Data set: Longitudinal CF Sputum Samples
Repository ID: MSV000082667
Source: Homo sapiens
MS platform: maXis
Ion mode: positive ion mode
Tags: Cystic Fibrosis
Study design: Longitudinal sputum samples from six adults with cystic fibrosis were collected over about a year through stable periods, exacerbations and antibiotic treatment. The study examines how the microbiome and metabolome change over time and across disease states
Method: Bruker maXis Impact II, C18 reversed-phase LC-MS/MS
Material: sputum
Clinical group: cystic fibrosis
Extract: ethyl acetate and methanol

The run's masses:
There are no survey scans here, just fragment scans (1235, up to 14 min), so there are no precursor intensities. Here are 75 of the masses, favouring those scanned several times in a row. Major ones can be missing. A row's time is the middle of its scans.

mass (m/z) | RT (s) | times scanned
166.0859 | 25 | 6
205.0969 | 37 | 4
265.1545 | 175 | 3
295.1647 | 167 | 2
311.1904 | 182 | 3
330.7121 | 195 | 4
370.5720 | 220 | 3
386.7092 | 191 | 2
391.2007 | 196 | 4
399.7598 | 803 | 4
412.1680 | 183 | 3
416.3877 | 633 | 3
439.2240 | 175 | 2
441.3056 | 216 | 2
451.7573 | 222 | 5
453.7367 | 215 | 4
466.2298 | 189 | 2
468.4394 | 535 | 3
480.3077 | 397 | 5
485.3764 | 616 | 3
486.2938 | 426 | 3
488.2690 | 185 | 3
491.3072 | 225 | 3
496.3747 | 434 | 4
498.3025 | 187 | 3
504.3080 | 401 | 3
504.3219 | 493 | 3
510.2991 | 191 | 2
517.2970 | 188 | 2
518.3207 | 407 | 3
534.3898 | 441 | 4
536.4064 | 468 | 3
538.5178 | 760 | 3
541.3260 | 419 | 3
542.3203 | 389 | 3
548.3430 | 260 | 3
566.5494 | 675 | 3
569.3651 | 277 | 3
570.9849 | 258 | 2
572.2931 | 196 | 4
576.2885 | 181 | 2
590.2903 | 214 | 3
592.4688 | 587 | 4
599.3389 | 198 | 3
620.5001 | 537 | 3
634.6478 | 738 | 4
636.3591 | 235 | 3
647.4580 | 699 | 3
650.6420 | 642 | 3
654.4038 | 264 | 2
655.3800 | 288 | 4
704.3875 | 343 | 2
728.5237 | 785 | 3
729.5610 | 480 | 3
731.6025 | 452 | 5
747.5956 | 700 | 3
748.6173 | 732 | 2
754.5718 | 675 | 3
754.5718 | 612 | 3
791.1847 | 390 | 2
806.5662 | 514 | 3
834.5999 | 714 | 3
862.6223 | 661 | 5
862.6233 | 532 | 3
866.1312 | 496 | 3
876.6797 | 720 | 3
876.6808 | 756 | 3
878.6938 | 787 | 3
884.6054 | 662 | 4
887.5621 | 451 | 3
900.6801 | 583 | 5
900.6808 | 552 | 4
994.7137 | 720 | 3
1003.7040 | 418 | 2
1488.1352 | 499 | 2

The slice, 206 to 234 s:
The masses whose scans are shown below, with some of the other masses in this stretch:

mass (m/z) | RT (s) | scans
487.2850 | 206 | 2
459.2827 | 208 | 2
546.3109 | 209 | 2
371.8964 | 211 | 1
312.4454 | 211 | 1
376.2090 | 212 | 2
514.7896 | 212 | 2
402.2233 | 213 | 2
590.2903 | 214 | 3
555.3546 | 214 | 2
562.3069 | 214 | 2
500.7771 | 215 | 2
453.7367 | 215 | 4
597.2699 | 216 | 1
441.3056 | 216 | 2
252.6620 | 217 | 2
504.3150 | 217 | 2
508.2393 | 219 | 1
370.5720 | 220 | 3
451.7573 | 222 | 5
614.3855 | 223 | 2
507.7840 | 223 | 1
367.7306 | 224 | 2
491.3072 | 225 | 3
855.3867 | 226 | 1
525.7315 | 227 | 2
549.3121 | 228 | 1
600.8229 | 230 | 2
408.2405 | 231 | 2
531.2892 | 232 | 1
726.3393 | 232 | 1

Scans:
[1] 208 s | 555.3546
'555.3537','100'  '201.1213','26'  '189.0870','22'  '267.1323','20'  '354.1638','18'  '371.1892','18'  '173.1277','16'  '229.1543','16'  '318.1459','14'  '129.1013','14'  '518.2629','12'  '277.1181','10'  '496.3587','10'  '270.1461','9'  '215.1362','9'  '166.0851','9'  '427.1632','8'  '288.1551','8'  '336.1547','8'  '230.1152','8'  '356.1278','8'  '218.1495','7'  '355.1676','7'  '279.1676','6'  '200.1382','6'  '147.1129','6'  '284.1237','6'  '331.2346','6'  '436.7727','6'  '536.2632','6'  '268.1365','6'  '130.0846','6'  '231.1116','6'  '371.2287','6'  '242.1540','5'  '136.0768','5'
Low-mass fragments fit 147.1129 C6H15N2O2+.

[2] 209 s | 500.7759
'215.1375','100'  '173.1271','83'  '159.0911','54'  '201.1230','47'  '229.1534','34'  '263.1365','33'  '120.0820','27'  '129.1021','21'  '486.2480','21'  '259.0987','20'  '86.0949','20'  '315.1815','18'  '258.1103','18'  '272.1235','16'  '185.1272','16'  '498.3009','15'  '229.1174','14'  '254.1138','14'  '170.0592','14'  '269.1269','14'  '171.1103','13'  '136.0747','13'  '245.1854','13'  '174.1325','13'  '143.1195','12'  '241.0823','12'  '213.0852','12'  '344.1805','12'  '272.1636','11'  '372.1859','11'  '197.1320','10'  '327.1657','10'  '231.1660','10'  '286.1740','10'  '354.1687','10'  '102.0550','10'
Low-mass fragments fit 159.0911 C10H11N2+, 129.1021 C6H13N2O+, 102.0550 C4H8NO2+. Possible markers: 159.0911 (tryptophan immonium).

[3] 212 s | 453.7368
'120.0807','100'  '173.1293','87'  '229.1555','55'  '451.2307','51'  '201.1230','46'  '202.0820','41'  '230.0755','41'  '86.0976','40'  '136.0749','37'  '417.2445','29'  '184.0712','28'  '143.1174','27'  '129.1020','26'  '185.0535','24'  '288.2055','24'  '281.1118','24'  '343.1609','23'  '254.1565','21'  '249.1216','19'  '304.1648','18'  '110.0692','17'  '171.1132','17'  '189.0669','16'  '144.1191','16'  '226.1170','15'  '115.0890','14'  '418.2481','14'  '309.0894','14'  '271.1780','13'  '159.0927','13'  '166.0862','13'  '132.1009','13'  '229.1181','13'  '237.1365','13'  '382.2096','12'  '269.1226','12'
Low-mass fragments fit 143.1174 C7H15N2O+, 129.1020 C6H13N2O+, 120.0807 C8H10N+. Possible markers: 120.0807 (phenylalanine immonium).

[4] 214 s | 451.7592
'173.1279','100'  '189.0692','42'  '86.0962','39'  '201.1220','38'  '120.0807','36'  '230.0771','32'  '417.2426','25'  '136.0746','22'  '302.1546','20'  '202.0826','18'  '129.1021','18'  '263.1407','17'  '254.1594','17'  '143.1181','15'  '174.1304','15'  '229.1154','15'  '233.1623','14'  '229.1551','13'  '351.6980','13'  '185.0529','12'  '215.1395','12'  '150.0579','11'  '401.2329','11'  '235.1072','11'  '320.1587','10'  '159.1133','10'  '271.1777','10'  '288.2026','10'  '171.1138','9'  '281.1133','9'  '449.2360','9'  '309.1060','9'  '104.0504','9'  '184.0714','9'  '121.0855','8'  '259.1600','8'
Low-mass fragments fit 143.1181 C7H15N2O+, 129.1021 C6H13N2O+, 120.0807 C8H10N+, 86.0962 C5H12N+. Possible markers: 120.0807 (phenylalanine immonium).

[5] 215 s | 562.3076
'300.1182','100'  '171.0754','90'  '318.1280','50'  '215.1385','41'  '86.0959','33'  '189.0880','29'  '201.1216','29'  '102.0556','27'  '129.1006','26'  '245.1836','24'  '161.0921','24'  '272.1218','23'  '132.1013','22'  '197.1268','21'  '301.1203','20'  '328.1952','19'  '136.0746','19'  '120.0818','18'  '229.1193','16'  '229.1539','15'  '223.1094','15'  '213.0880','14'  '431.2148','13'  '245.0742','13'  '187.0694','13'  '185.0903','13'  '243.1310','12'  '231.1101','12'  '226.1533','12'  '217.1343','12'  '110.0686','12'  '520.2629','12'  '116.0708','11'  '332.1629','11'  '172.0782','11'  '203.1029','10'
Ion C24H44N5O10+, likely [M+H]+ of C24H43N5O10; structure open. (p = 0.70).
Peak assignments:
  328.1952 = C13H30NO8+
  318.1280 = C12H20N3O7+
  300.1182 = C12H18N3O6+
  229.1539 = C11H21N2O3+
  223.1094 = C14H13N3+•
  215.1385 = C10H19N2O3+
  203.1029 = C8H15N2O4+
  197.1268 = C8H15N5O+•
  187.0694 = C5H9N5O3+•
  185.0903 = C6H11N5O2+•
  171.0754 = C7H11N2O3+
  161.0921 = C6H13N2O3+
  136.0746 = C8H10NO+
  132.1013 = C6H14NO2+
  116.0708 = C5H10NO2+
  102.0556 = C4H8NO2+
  86.0959 = C5H12N+

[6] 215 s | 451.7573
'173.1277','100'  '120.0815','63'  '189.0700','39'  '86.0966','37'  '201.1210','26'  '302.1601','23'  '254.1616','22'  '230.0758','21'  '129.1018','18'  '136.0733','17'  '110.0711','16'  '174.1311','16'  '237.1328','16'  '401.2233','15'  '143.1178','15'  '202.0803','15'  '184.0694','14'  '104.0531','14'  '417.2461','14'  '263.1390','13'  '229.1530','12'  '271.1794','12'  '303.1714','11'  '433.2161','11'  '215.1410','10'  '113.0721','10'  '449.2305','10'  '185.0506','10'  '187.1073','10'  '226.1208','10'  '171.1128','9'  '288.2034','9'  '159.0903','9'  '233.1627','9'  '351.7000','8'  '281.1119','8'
Low-mass fragments fit 171.1128 C8H15N2O2+, 143.1178 C7H15N2O+, 129.1018 C6H13N2O+, 110.0711 C5H8N3+, 86.0966 C5H12N+. Possible markers: 110.0711 (histidine immonium), 86.0966 (leucine or isoleucine immonium).

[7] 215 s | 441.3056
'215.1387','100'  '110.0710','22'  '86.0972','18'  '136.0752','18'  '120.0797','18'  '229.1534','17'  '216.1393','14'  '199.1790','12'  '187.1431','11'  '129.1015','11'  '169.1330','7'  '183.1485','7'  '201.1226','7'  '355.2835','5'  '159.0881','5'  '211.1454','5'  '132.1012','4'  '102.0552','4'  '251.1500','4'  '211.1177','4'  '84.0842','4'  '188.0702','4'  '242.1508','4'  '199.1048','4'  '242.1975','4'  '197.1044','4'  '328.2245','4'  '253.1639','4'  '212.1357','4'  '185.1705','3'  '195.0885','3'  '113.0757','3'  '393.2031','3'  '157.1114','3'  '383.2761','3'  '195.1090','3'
Ion C22H41N4O5+, likely [M+H]+ of C22H40N4O5; structure open. A better scan would help confirm this. (p = 0.90).
Peak assignments:
  251.1500 = C12H19N4O2+ (loss of C10H22O3)
  229.1534 = C11H21N2O3+
  215.1387 = C10H19N2O3+
  211.1177 = C9H15N4O2+
  201.1226 = C9H17N2O3+
  188.0702 = C11H10NO2+
  187.1431 = C9H19N2O2+
  183.1485 = C10H19N2O+
  169.1330 = C9H17N2O+
  159.0881 = C5H11N4O2+
  136.0752 = C8H10NO+
  132.1012 = C6H14NO2+
  129.1015 = C6H13N2O+
  120.0797 = C8H10N+
  110.0710 = C5H8N3+
  102.0552 = C4H8NO2+
  86.0972 = C5H12N+

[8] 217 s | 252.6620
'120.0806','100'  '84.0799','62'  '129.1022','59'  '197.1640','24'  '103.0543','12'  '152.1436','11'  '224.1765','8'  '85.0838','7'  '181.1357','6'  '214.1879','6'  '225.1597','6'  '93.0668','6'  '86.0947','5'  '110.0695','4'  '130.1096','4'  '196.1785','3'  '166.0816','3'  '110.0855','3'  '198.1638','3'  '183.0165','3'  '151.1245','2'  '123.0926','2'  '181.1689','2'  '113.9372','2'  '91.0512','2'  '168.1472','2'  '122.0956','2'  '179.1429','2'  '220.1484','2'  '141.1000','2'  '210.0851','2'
Not annotated.

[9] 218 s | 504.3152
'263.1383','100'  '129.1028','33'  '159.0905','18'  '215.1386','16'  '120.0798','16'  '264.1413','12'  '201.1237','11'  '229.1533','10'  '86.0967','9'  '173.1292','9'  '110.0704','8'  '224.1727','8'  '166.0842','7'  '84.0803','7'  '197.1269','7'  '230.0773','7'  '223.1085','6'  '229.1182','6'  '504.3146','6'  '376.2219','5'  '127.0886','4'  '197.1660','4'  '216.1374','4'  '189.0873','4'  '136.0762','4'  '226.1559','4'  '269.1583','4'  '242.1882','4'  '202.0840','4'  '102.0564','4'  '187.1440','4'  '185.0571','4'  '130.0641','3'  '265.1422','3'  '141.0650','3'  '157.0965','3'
Low-mass fragments fit 110.0704 C5H8N3+, 86.0967 C5H12N+, 84.0803 C5H10N+.

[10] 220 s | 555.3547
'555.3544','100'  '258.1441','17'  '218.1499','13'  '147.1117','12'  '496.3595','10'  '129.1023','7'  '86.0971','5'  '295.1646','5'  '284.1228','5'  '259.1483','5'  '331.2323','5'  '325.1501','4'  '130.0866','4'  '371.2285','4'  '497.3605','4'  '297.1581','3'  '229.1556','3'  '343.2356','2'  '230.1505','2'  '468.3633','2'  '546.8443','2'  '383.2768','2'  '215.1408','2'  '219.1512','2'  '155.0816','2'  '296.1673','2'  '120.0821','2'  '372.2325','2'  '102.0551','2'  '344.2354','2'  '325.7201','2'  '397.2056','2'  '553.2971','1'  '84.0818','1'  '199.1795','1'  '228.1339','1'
Low-mass fragments fit 155.0816 C7H11N2O2+, 130.0866 C6H12NO2+, 129.1023 C6H13N2O+, 102.0551 C4H8NO2+.

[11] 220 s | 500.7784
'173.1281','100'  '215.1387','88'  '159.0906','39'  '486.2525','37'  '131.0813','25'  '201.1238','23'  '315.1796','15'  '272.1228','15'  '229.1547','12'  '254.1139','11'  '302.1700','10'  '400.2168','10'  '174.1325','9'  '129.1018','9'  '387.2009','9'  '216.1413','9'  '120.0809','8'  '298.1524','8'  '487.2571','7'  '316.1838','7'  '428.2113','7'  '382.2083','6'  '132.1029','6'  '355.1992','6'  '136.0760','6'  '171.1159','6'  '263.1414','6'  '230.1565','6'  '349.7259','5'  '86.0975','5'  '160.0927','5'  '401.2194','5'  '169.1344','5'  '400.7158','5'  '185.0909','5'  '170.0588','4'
Low-mass fragments fit 173.1281 C8H17N2O2+, 171.1159 C13H15+, 136.0760 C8H10NO+, 131.0813 C5H11N2O2+, 129.1018 C6H13N2O+, 120.0809 C8H10N+.

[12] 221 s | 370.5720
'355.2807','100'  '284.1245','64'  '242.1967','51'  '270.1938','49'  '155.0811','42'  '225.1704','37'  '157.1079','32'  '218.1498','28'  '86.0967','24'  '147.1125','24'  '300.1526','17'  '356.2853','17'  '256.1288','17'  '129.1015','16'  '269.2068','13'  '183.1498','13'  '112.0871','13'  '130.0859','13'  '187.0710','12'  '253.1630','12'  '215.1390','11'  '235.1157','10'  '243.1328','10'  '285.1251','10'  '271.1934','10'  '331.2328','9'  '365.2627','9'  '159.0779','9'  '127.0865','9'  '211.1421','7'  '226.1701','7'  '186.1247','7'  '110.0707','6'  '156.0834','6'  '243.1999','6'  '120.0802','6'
Low-mass fragments fit 157.1079 C6H13N4O+, 155.0811 C7H11N2O2+, 147.1125 C6H15N2O2+, 130.0859 C6H12NO2+, 127.0865 C6H11N2O+, 120.0802 C8H10N+, 110.0707 C5H8N3+, 86.0967 C5H12N+. Possible markers: 86.0967 (leucine or isoleucine immonium).

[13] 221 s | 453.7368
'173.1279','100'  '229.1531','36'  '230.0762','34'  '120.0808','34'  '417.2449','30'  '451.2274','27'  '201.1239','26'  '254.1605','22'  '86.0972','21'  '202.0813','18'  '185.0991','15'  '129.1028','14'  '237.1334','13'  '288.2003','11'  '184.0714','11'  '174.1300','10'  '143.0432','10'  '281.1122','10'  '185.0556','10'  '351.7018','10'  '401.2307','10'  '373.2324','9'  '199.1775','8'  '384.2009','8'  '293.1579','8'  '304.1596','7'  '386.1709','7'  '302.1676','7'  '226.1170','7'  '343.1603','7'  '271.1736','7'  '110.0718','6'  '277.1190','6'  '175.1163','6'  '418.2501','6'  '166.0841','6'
Low-mass fragments fit 120.0808 C8H10N+. Possible markers: 120.0808 (phenylalanine immonium).

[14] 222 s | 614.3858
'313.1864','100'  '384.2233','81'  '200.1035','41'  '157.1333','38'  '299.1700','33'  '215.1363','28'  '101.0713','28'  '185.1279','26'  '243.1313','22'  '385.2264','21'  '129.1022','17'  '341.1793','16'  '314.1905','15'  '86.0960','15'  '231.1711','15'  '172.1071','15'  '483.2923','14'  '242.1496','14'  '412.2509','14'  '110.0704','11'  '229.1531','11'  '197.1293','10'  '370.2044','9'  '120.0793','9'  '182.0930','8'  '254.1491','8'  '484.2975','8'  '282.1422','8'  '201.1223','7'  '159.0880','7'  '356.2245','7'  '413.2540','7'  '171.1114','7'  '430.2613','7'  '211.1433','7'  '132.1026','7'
[M+H]+ of C28H51N7O8; a weak lead is CCC(C)C(NC(=O)C(NC(=O)C(C)NC(=O)C(C)N)C(C)C)C(=O)NC(CCC(N)=O)C(=O)NC(CC(C)C)C(=O)O or something close to it. (p = 0.51). Likely class: Carboxylic acids and derivatives.
Peak assignments:
  430.2613 = C14H36N7O8+ (loss of C14H16)
  413.2540 = C22H37O7+
  412.2509 = C14H34N7O7+
  384.2233 = C17H30N5O5+
  370.2044 = C11H28N7O7+
  356.2245 = C11H30N7O6+
  254.1491 = C12H20N3O3+
  243.1313 = C9H17N5O3+•
  242.1496 = C11H20N3O3+
  211.1433 = C11H19N2O2+
  201.1223 = C9H17N2O3+
  185.1279 = C9H17N2O2+
  172.1071 = C7H14N3O2+
  159.0880 = C5H11N4O2+
  157.1333 = C8H17N2O+
  132.1026 = C6H14NO2+
  129.1022 = C6H13N2O+
  110.0704 = C5H8N3+
  101.0713 = C4H9N2O+
  86.0960 = C5H12N+

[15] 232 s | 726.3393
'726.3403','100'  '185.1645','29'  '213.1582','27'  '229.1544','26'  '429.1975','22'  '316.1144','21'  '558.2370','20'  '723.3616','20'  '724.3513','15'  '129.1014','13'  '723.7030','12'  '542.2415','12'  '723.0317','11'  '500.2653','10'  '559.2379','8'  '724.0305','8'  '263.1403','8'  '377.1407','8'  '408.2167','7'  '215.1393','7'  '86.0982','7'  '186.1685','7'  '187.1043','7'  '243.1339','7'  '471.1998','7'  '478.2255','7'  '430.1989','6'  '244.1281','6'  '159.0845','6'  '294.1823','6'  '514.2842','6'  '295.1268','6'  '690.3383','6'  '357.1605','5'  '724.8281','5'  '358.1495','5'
Best formula C39H44FN7O6 as [M+H]+; not identified further.
Peak assignments:
  726.3403 = C39H45FN7O6+ (precursor)
  429.1975 = C27H26FN2O2+
  377.1407 = C21H18FN4O2+
  358.1495 = C17H20N5O4+
  244.1281 = C10H18N3O4+
  229.1544 = C11H21N2O3+
  215.1393 = C10H19N2O3+
  185.1645 = C10H21N2O+
  129.1014 = C6H13N2O+

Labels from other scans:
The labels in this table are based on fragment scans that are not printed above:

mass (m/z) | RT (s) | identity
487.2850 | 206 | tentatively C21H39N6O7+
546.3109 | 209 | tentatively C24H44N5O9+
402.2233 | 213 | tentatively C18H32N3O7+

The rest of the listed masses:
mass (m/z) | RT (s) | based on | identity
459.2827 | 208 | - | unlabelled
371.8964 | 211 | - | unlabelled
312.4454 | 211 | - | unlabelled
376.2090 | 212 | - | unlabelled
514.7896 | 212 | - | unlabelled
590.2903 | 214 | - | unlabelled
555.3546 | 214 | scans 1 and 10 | unlabelled
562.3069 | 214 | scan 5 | probably C24H43N5O10 [M+H]+
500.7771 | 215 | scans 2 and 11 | unlabelled
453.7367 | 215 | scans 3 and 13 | unlabelled
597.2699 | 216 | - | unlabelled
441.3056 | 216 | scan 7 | probably C22H40N4O5 [M+H]+
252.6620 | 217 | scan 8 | unlabelled
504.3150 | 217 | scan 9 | unlabelled
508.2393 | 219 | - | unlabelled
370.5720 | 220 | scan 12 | unlabelled
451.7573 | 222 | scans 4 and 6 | unlabelled
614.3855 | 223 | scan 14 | tentatively CCC(C)C(NC(=O)C(NC(=O)C(C)NC(=O)C(C)N)C(C)C)C(=O)NC(CCC(N)=O)C(=O)NC(CC(C)C)C(=O)O or an isomer, C28H51N7O8 [M+H]+
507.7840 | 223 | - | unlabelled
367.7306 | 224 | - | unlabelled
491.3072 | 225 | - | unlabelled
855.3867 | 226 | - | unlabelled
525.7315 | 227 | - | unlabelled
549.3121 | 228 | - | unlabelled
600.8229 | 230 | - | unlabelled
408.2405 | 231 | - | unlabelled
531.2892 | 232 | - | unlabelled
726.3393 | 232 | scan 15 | probably C39H44FN7O6 [M+H]+